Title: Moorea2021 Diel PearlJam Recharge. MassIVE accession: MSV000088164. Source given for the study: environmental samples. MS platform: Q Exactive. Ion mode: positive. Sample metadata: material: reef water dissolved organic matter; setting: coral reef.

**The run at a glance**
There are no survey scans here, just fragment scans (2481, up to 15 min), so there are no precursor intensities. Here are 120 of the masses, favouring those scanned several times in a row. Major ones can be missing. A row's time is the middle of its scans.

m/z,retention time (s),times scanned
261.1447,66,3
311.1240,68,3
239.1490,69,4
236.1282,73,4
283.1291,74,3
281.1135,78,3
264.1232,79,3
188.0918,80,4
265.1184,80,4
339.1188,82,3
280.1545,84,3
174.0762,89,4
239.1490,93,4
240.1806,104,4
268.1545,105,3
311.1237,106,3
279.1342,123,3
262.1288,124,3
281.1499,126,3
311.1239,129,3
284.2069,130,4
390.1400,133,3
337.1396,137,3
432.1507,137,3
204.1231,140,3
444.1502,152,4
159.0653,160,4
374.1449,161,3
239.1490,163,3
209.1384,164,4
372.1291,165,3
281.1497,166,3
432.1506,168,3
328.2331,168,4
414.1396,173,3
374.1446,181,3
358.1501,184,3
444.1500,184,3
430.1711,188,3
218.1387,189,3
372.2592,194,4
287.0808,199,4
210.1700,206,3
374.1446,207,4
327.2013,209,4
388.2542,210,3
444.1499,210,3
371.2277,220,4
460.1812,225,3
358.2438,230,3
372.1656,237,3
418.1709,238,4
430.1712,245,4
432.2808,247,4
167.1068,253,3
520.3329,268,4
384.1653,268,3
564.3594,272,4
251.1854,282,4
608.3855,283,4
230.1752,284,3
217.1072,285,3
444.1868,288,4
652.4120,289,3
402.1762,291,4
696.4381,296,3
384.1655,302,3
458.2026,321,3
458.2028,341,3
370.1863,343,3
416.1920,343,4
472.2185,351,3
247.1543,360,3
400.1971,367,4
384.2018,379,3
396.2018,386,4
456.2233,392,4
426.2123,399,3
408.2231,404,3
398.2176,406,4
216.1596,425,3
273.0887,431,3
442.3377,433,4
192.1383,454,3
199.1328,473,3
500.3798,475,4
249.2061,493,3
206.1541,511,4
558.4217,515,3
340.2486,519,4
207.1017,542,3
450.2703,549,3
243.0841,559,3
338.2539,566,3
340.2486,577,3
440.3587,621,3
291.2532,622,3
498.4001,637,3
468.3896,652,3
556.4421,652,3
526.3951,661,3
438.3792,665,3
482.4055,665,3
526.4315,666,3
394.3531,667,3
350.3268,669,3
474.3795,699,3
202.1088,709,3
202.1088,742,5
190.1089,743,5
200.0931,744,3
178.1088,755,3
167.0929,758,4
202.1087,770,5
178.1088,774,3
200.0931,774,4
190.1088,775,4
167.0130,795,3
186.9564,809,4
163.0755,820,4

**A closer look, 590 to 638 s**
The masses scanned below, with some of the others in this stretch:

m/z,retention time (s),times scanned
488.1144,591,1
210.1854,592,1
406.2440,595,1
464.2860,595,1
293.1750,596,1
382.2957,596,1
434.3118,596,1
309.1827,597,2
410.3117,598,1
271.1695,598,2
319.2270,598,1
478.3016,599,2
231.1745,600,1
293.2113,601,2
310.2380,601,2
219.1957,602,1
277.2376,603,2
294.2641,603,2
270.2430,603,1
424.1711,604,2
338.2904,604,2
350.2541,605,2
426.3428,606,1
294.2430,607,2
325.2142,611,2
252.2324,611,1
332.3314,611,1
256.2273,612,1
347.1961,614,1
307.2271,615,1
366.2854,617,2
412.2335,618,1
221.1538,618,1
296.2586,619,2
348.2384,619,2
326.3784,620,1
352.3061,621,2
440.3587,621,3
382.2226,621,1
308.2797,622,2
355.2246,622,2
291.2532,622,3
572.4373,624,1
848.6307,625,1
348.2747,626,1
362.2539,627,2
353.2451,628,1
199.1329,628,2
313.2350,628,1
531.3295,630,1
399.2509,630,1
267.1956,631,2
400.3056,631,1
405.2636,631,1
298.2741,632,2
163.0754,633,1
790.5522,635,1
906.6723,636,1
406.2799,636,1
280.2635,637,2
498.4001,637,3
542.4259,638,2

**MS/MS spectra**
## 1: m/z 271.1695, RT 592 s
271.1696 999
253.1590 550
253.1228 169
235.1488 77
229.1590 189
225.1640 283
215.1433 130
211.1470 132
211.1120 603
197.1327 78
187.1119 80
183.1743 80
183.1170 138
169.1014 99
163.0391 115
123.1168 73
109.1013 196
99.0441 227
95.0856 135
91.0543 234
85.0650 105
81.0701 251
The ion is C18H23O2+.
Peak assignments: 271.1696 C18H23O2+ (precursor) | 253.1590 C18H21O+ (loss of H2O) | 235.1488 C18H19+ (loss of 2 H2O) | 229.1590 C16H21O+ (loss of C2H2O) | 225.1640 C17H21+ (loss of CH2O2) | 215.1433 C15H19O+ (loss of C3H4O) | 211.1120 C15H15O+ (loss of C3H8O) | 197.1327 C15H17+ (loss of C3H6O2) | 187.1119 C13H15O+ (loss of C5H8O) | 183.1170 C14H15+ (loss of C4H8O2) | 169.1014 C13H13+ | 123.1168 C9H15+ | 109.1013 C8H13+ | 99.0441 C5H7O2+ | 95.0856 C7H11+ | 91.0543 C7H7+ | 85.0650 C5H9O+ | 81.0701 C6H9+

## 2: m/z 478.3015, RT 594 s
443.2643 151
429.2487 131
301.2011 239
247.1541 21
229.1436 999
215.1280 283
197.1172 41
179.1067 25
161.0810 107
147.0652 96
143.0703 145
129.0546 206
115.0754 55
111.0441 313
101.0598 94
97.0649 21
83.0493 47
Ion C23H44NO9+, likely [M+NH4]+ of C23H40O9; structure open.
Peak assignments: 443.2643 C23H39O8+ (loss of H2O + NH3) | 429.2487 C22H37O8+ | 301.2011 C16H29O5+ | 229.1436 C12H21O4+ | 215.1280 C11H19O4+ | 197.1172 C11H17O3+ | 161.0810 C7H13O4+ | 147.0652 C6H11O4+ | 143.0703 C7H11O3+ | 129.0546 C6H9O3+ | 115.0754 C6H11O2+ | 111.0441 C6H7O2+ | 101.0598 C5H9O2+ | 83.0493 C5H7O+

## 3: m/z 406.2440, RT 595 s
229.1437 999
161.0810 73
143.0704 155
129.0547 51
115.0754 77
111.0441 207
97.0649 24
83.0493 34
Ion C19H36NO8+, likely [M+NH4]+ of C19H32O8; structure open.
Ranked candidates for C19H32O8 [M+NH4]+: COC(=O)CCCCC(=O)OCC(C)(C)COC(=O)CCCCC(=O)OC (in silico) 12% | not listed 88%
Peak assignments: 229.1437 C12H21O4+ | 161.0810 C7H13O4+ | 143.0704 C7H11O3+ | 129.0547 C6H9O3+ | 115.0754 C6H11O2+ | 111.0441 C6H7O2+

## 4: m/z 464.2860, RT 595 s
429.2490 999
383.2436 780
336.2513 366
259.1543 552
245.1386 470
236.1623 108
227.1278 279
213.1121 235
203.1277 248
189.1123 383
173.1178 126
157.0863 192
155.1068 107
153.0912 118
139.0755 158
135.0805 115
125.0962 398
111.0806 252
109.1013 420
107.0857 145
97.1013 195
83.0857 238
Ion formula probably C22H42NO9+.
Peak assignments: 429.2490 C22H37O8+ (loss of H2O + NH3) | 383.2436 C21H35O6+ | 259.1543 C13H23O5+ | 245.1386 C12H21O5+ | 227.1278 C12H19O4+ | 213.1121 C11H17O4+ | 203.1277 C10H19O4+ | 189.1123 C9H17O4+ | 173.1178 C9H17O3+ | 157.0863 C8H13O3+ | 155.1068 C9H15O2+ | 153.0912 C9H13O2+ | 139.0755 C8H11O2+ | 135.0805 C9H11O+ | 125.0962 C8H13O+ | 111.0806 C7H11O+ | 109.1013 C8H13+ | 107.0857 C8H11+ | 97.1013 C7H13+ | 83.0857 C6H11+

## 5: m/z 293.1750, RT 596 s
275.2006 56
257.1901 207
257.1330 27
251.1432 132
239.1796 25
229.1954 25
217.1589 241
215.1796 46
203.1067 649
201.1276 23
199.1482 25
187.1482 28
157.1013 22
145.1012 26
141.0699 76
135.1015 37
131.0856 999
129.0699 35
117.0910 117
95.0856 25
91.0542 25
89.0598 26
Ion C17H25O4+, likely [M+H]+ of C17H24O4; structure open.
Peak assignments: 217.1589 C15H21O+ (loss of C2H4O3) | 215.1796 C16H23+ (loss of CH2O4) | 203.1067 C13H15O2+ (loss of C4H10O2) | 141.0699 C11H9+ | 131.0856 C10H11+ | 117.0910 C6H13O2+

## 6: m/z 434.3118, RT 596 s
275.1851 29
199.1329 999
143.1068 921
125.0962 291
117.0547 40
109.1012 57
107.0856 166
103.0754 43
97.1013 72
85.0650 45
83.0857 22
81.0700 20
Ion C22H44NO7+, likely [M+NH4]+ of C22H40O7; structure open.
Peak assignments: 199.1329 C11H19O3+ | 143.1068 C8H15O2+ | 125.0962 C8H13O+ | 117.0547 C5H9O3+ | 109.1012 C8H13+ | 107.0856 C8H11+ | 103.0754 C5H11O2+ | 97.1013 C7H13+ | 85.0650 C5H9O+

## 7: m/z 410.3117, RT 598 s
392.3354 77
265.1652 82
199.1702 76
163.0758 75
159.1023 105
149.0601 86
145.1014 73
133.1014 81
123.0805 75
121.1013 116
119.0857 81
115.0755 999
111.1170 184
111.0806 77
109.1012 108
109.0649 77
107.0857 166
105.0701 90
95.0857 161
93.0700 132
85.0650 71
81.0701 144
Candidate ion formulas, none certain: C20H44NO7+, score 0.57. Top candidate: [M+NH4]+ of C20H40O7. Assuming C20H44NO7+: assigned ions: 265.1652 C12H25O6+, 199.1702 C12H23O2+, 163.0758 C10H11O2+, 159.1023 C8H15O3+, 149.0601 C9H9O2+, 145.1014 C11H13+, 133.1014 C10H13+, 123.0805 C8H11O+, 121.1013 C9H13+, 119.0857 C9H11+, 115.0755 C6H11O2+, 111.1170 C8H15+, 111.0806 C7H11O+, 109.1012 C8H13+, 109.0649 C7H9O+, 107.0857 C8H11+, 105.0701 C8H9+, 95.0857 C7H11+, 93.0700 C7H9+, 85.0650 C5H9O+, 81.0701 C6H9+.

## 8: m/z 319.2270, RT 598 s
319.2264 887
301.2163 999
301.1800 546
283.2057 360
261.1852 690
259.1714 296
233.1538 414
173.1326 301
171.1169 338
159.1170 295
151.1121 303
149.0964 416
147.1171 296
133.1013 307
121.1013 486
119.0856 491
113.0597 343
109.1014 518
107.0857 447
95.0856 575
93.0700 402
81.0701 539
The ion is C20H31O3+.
Peak assignments: 319.2264 C20H31O3+ (precursor) | 301.2163 C20H29O2+ (loss of H2O) | 283.2057 C20H27O+ (loss of 2 H2O) | 261.1852 C17H25O2+ (loss of C3H6O) | 233.1538 C15H21O2+ (loss of C5H10O) | 173.1326 C13H17+ | 171.1169 C13H15+ | 159.1170 C12H15+ | 151.1121 C10H15O+ | 149.0964 C10H13O+ | 147.1171 C11H15+ | 133.1013 C10H13+ | 121.1013 C9H13+ | 119.0856 C9H11+ | 113.0597 C6H9O2+ | 109.1014 C8H13+ | 107.0857 C8H11+ | 95.0856 C7H11+ | 93.0700 C7H9+ | 81.0701 C6H9+

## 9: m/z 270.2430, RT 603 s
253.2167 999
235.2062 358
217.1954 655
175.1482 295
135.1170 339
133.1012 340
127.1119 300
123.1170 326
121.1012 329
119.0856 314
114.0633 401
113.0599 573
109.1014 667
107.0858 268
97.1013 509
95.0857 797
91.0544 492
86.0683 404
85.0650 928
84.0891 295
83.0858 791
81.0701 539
The ion is C16H32NO2+.
Peak assignments: 253.2167 C16H29O2+ (loss of NH3) | 235.2062 C16H27O+ (loss of H2O + NH3) | 217.1954 C16H25+ (loss of 2 H2O + NH3) | 175.1482 C13H19+ | 135.1170 C10H15+ | 133.1012 C10H13+ | 127.1119 C8H15O+ | 123.1170 C9H15+ | 121.1012 C9H13+ | 119.0856 C9H11+ | 113.0599 C6H9O2+ | 109.1014 C8H13+ | 107.0858 C8H11+ | 97.1013 C7H13+ | 95.0857 C7H11+ | 91.0544 C7H7+ | 85.0650 C5H9O+ | 83.0858 C6H11+ | 81.0701 C6H9+

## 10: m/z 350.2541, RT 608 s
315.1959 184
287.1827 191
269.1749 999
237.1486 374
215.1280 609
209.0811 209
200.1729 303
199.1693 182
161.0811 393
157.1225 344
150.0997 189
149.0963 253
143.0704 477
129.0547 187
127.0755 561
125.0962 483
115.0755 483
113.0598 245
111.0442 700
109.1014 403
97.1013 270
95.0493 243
Ion C17H36NO6+, likely [M+NH4]+ of C17H32O6; structure open.
Peak assignments: 269.1749 C15H25O4+ | 237.1486 C14H21O3+ | 199.1693 C12H23O2+ | 161.0811 C7H13O4+ | 157.1225 C9H17O2+ | 149.0963 C10H13O+ | 143.0704 C7H11O3+ | 129.0547 C6H9O3+ | 127.0755 C7H11O2+ | 125.0962 C8H13O+ | 115.0755 C6H11O2+ | 113.0598 C6H9O2+ | 111.0442 C6H7O2+ | 109.1014 C8H13+ | 97.1013 C7H13+ | 95.0493 C6H7O+

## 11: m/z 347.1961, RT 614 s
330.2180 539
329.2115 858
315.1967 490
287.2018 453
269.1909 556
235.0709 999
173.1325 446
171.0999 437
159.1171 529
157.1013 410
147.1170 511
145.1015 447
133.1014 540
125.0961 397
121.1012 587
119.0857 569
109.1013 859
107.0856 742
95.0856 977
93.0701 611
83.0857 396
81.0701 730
Ion formula probably C15H33NaO5P+. This ion alone may not settle the call.
Peak assignments: 235.0709 C7H17NaO5P+ | 173.1325 C13H17+ | 159.1171 C12H15+ | 157.1013 C12H13+ | 147.1170 C11H15+ | 145.1015 C11H13+ | 133.1014 C10H13+ | 125.0961 C8H13O+ | 121.1012 C9H13+ | 119.0857 C9H11+ | 109.1013 C8H13+ | 107.0856 C8H11+ | 95.0856 C7H11+ | 93.0701 C7H9+ | 83.0857 C6H11+ | 81.0701 C6H9+

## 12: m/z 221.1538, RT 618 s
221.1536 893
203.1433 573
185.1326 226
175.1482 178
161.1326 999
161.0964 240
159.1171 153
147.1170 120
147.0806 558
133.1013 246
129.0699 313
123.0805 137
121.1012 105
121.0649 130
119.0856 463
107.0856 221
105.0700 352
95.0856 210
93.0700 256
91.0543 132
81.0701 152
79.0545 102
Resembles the [M+H-H2O]+ spectrum of Walleminone (C=C1CC(O)C(O)C(C)C(=O)CC2C1CC2(C)C, m/z 235.1693); the precursor differs by -CH2. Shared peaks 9, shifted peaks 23. Ion formula C14H21O2+. Treat the relationship as a lead only.
Peak assignments: 221.1536 C14H21O2+ (precursor) | 203.1433 C14H19O+ (loss of H2O) | 185.1326 C14H17+ (loss of 2 H2O) | 175.1482 C13H19+ (loss of CH2O2) | 161.1326 C12H17+ (loss of C2H4O2) | 161.0964 C11H13O+ (loss of C3H8O) | 159.1171 C12H15+ (loss of C2H6O2) | 147.1170 C11H15+ (loss of C3H6O2) | 147.0806 C10H11O+ (loss of C4H10O) | 133.1013 C10H13+ (loss of C4H8O2) | 123.0805 C8H11O+ (loss of C6H10O) | 121.1012 C9H13+ | 121.0649 C8H9O+ | 119.0856 C9H11+ | 107.0856 C8H11+ | 105.0700 C8H9+ | 95.0856 C7H11+ | 93.0700 C7H9+ | 91.0543 C7H7+ | 81.0701 C6H9+ | 79.0545 C6H7+

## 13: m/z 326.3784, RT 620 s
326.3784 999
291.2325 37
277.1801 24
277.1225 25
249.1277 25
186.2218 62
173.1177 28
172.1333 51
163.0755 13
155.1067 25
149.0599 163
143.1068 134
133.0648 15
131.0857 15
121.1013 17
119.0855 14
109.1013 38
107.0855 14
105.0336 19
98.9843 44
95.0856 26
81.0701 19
Ion formula probably C22H48N+. The call may need more than this one scan.

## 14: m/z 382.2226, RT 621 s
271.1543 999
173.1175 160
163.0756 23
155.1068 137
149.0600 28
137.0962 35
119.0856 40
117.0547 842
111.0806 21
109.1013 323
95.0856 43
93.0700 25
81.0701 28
Ion C20H32NO6+, likely [M+NH4]+ of C20H28O6; structure open.
Peak assignments: 271.1543 C14H23O5+ | 173.1175 C9H17O3+ | 155.1068 C9H15O2+ | 117.0547 C5H9O3+ | 109.1013 C8H13+ | 95.0856 C7H11+

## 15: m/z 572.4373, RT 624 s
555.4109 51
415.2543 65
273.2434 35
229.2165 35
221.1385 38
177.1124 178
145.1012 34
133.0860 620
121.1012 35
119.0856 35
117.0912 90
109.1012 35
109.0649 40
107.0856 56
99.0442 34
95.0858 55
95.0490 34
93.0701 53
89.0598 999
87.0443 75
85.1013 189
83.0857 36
Ion C28H62NO10+, likely [M+NH4]+ of C28H58O10; structure open. Likely class: Organooxygen compounds.
Ranked candidates for C28H58O10 [M+NH4]+: CCCCCCCCCCOCCOCCOCCOCCOCCOCCOCCOCCOCCO 46% | CC(C)CCCCCCCOCCOCCOCCOCCOCCOCCOCCOCCOCCO 5% | not listed 49%
Peak assignments: 555.4109 C28H59O10+ (loss of NH3) | 415.2543 C18H39O10+ | 177.1124 C8H17O4+ | 133.0860 C6H13O3+ | 117.0912 C6H13O2+ | 109.0649 C7H9O+ | 107.0856 C8H11+ | 95.0858 C7H11+ | 93.0701 C7H9+ | 89.0598 C4H9O2+ | 87.0443 C4H7O2+ | 85.1013 C6H13+

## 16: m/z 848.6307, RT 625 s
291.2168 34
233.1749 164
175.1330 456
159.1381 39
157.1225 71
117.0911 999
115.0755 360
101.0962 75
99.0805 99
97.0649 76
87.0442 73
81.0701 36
Likely CC(O)COC(C)COC(C)COC(C)COC(C)COC(C)COC(C)COC(C)COC(C)COC(C)COC(C)COC(C)COC(C)COC(C)CO (C42H86O15, [M+NH4]+). Likely class: Organooxygen compounds.
Ranked candidates for C42H86O15 [M+NH4]+: CC(O)COC(C)COC(C)COC(C)COC(C)COC(C)COC(C)COC(C)COC(C)COC(C)COC(C)COC(C)COC(C)COC(C)CO 78% | not listed 22%
Peak assignments: 233.1749 C12H25O4+ | 175.1330 C9H19O3+ | 157.1225 C9H17O2+ | 117.0911 C6H13O2+ | 115.0755 C6H11O2+ | 101.0962 C6H13O+ | 99.0805 C6H11O+ | 97.0649 C6H9O+ | 87.0442 C4H7O2+

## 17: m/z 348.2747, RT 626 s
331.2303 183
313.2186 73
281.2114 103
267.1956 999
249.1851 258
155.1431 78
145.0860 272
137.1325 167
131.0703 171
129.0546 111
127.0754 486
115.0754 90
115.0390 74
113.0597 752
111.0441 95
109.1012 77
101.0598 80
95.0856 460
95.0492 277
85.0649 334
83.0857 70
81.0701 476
Ion C18H38NO5+, likely [M+NH4]+ of C18H34O5; structure open.
Peak assignments: 281.2114 C17H29O3+ | 267.1956 C16H27O3+ | 249.1851 C16H25O2+ | 155.1431 C10H19O+ | 145.0860 C7H13O3+ | 137.1325 C10H17+ | 131.0703 C6H11O3+ | 129.0546 C6H9O3+ | 127.0754 C7H11O2+ | 115.0754 C6H11O2+ | 115.0390 C5H7O3+ | 113.0597 C6H9O2+ | 111.0441 C6H7O2+ | 109.1012 C8H13+ | 101.0598 C5H9O2+ | 95.0856 C7H11+ | 95.0492 C6H7O+ | 85.0649 C5H9O+ | 83.0857 C6H11+ | 81.0701 C6H9+

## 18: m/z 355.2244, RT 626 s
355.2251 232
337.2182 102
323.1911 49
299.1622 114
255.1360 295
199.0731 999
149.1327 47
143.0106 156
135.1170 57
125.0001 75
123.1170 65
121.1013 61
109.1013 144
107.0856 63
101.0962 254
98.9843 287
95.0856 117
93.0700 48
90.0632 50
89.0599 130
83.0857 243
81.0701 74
Ion C16H36O6P+, likely [M+H]+ of C16H35O6P; structure open. Likely class: Organic phosphoric acids and derivatives.
Ranked candidates for C16H35O6P [M+H]+: CCCCOCCOP(=O)(OCCCC)OCCOCCCC (in silico) 22% | not listed 78%
Peak assignments: 355.2251 C16H36O6P+ (precursor) | 299.1622 C12H28O6P+ (loss of C4H8) | 255.1360 C10H24O5P+ | 199.0731 C6H16O5P+ | 149.1327 C11H17+ | 143.0106 C2H8O5P+ | 135.1170 C10H15+ | 125.0001 C2H6O4P+ | 123.1170 C9H15+ | 121.1013 C9H13+ | 109.1013 C8H13+ | 107.0856 C8H11+ | 101.0962 C6H13O+ | 98.9843 H4O4P+ | 95.0856 C7H11+ | 93.0700 C7H9+ | 89.0599 C4H9O2+ | 83.0857 C6H11+ | 81.0701 C6H9+

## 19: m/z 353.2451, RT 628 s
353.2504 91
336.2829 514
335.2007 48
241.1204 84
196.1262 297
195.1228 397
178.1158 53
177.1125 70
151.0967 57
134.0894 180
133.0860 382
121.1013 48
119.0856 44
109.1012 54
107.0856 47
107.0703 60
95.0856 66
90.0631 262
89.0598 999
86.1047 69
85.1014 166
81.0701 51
Small ions: 151.0967 C6H15O4+, 133.0860 C6H13O3+, 109.1012 C8H13+, 107.0703 C4H11O3+, 95.0856 C7H11+, 89.0598 C4H9O2+, 85.1014 C6H13+, 81.0701 C6H9+.

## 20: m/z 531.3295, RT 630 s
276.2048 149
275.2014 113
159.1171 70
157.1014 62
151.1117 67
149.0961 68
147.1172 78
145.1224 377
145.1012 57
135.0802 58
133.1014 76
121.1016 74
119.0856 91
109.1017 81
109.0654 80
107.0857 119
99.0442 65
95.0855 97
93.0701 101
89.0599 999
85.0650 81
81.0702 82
Ion formula probably C29H48NaO7+.
Peak assignments: 275.2014 C18H27O2+ | 159.1171 C12H15+ | 157.1014 C12H13+ | 151.1117 C10H15O+ | 149.0961 C10H13O+ | 147.1172 C11H15+ | 145.1224 C8H17O2+ | 145.1012 C11H13+ | 135.0802 C9H11O+ | 133.1014 C10H13+ | 121.1016 C9H13+ | 119.0856 C9H11+ | 109.1017 C8H13+ | 109.0654 C7H9O+ | 107.0857 C8H11+ | 99.0442 C5H7O2+ | 95.0855 C7H11+ | 93.0701 C7H9+ | 85.0650 C5H9O+ | 81.0702 C6H9+

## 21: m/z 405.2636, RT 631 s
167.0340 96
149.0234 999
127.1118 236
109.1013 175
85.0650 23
Ion C24H37O5+, likely [M+H]+ of C24H36O5; structure open. Likely class: Benzene and substituted derivatives.
Ranked candidates for C24H36O5 [M+H]+: 2-O-octanoyl 1-O-octyl benzene-1,2-dicarboxylate, CCCCCCCCOC(=O)c1ccccc1C(=O)OC(=O)CCCCCCC 7% | CCCCC(CC)COC(=O)c1ccccc1C(=O)OCC(CC)CCC(C)=O (in silico) 5% | CCCCCCCCOC(=O)c1ccccc1C(=O)OCCCCCCCC=O (in silico) 3% | not listed 85%
Peak assignments: 167.0340 C8H7O4+ | 149.0234 C8H5O3+ | 127.1118 C8H15O+ | 109.1013 C8H13+

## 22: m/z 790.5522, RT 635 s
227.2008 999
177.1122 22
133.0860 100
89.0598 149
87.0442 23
[M+NH4]+ of C38H76O15; probably CCCCCCCCCCCC(=O)OCCOCCOCCOCCOCCOCCOCCOCCOCCOCCOCCOCCOCCO or a near isomer. Likely class: Fatty Acyls.
Peak assignments: 227.2008 C14H27O2+ | 133.0860 C6H13O3+ | 89.0598 C4H9O2+

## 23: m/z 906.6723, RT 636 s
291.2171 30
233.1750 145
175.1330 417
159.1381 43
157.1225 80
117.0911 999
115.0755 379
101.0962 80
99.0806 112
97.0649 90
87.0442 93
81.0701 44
Likely CC(O)COC(C)COC(C)COC(C)COC(C)COC(C)COC(C)COC(C)COC(C)COC(C)COC(C)COC(C)COC(C)COC(C)COC(C)CO (C45H92O16, [M+NH4]+). Likely class: Organooxygen compounds.
Ranked candidates for C45H92O16 [M+NH4]+: CC(O)COC(C)COC(C)COC(C)COC(C)COC(C)COC(C)COC(C)COC(C)COC(C)COC(C)COC(C)COC(C)COC(C)COC(C)CO 77% | not listed 23%
Peak assignments: 233.1750 C12H25O4+ | 175.1330 C9H19O3+ | 159.1381 C9H19O2+ | 157.1225 C9H17O2+ | 117.0911 C6H13O2+ | 115.0755 C6H11O2+ | 101.0962 C6H13O+ | 99.0806 C6H11O+ | 97.0649 C6H9O+ | 87.0442 C4H7O2+ | 81.0701 C6H9+

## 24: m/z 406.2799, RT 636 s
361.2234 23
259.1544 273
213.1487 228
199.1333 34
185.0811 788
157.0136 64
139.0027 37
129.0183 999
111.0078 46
Ion C20H40NO7+, likely [M+NH4]+ of C20H36O7; structure open. Likely class: Carboxylic acids and derivatives.
Ranked candidates for C20H36O7 [M+NH4]+: CCCCCCOC(=O)C(O)(CC(=O)OCCCC)CC(=O)OCCCC 28% | CCCCCCOC(=O)CC(O)(CC(=O)OCCCC)C(=O)OCCCC (in silico) 15% | tributyl 2-ethoxypropane-1,2,3-tricarboxylate, CCCCOC(=O)CC(CC(=O)OCCCC)(OCC)C(=O)OCCCC 4% | not listed 53%
Peak assignments: 259.1544 C13H23O5+ | 213.1487 C12H21O3+ | 185.0811 C9H13O4+ | 157.0136 C6H5O5+ | 129.0183 C5H5O4+ | 111.0078 C5H3O3+

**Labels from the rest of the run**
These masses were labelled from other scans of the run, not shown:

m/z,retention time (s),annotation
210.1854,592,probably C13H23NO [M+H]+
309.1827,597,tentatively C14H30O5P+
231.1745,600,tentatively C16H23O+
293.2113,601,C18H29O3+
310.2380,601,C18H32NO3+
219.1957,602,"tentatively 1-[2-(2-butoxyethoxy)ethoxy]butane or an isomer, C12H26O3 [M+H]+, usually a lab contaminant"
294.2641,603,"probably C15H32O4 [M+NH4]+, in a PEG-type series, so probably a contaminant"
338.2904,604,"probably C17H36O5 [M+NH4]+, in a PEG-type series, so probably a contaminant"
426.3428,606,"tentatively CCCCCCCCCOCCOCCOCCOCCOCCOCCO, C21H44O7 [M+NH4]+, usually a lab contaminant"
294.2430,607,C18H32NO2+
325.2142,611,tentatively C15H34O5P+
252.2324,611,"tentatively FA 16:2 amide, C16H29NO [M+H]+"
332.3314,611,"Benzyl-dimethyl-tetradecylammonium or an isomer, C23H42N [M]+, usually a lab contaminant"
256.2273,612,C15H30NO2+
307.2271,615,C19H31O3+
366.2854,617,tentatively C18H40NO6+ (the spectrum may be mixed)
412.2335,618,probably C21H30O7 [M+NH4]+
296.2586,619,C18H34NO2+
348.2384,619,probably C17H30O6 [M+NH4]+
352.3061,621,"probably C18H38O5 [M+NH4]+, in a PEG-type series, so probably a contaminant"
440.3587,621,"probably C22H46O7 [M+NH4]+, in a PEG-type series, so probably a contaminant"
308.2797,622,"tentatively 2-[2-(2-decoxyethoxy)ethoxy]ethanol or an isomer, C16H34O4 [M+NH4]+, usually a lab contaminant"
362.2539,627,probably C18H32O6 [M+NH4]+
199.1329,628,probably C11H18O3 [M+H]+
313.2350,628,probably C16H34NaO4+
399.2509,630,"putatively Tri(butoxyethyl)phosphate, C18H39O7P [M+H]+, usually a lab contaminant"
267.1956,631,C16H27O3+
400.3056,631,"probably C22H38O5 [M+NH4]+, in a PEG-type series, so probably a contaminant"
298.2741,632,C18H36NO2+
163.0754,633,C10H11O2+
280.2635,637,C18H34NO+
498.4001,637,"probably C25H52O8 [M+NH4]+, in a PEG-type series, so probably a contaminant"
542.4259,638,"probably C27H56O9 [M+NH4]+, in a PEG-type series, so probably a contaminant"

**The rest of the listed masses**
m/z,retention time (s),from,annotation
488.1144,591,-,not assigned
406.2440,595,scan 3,probably C19H32O8 [M+NH4]+
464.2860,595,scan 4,tentatively C22H42NO9+
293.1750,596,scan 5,probably C17H24O4 [M+H]+
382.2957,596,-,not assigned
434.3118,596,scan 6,probably C22H40O7 [M+NH4]+
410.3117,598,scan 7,not assigned
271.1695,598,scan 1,C18H23O2+
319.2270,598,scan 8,C20H31O3+
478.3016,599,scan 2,probably C23H40O9 [M+NH4]+
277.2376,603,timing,"probably [M+H]+ of the molecule that gives 294.2641 (C15H32O4), in a PEG-type series, so probably a contaminant"
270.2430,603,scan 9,C16H32NO2+
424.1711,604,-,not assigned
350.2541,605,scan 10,probably C17H32O6 [M+NH4]+
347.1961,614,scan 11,tentatively C15H33NaO5P+
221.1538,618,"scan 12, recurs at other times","C14H21O2+ (perhaps background, or a peak's tail)"
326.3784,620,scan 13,tentatively C22H48N+
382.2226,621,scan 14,probably C20H28O6 [M+NH4]+
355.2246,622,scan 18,probably C16H35O6P [M+H]+
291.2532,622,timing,"probably [M+H]+ of the molecule that gives 308.2797 (tentatively 2-[2-(2-decoxyethoxy)ethoxy]ethanol or an isomer), usually a lab contaminant"
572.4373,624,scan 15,"probably C28H58O10 [M+NH4]+, in a PEG-type series, so probably a contaminant"
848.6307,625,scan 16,"likely CC(O)COC(C)COC(C)COC(C)COC(C)COC(C)COC(C)COC(C)COC(C)COC(C)COC(C)COC(C)COC(C)COC(C)CO, C42H86O15 [M+NH4]+, usually a lab contaminant"
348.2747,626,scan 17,probably C18H34O5 [M+NH4]+
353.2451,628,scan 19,not assigned
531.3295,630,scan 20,tentatively C29H48NaO7+
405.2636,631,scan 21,probably C24H36O5 [M+H]+
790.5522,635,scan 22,"likely CCCCCCCCCCCC(=O)OCCOCCOCCOCCOCCOCCOCCOCCOCCOCCOCCOCCOCCO or an isomer, C38H76O15 [M+NH4]+, usually a lab contaminant"
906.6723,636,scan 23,"likely CC(O)COC(C)COC(C)COC(C)COC(C)COC(C)COC(C)COC(C)COC(C)COC(C)COC(C)COC(C)COC(C)COC(C)COC(C)CO, C45H92O16 [M+NH4]+, usually a lab contaminant"
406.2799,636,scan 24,probably C20H36O7 [M+NH4]+

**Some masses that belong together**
- At 603 s, 2 masses probably come from one molecule, C15H32O4, in a PEG-type series, so probably a contaminant: 294.2641 [M+NH4]+ and 277.2376 [M+H]+.
- At 622 s, 2 masses probably come from one molecule, tentatively 2-[2-(2-decoxyethoxy)ethoxy]ethanol or an isomer (C16H34O4), usually a lab contaminant: 308.2797 [M+NH4]+ and 291.2532 [M+H]+.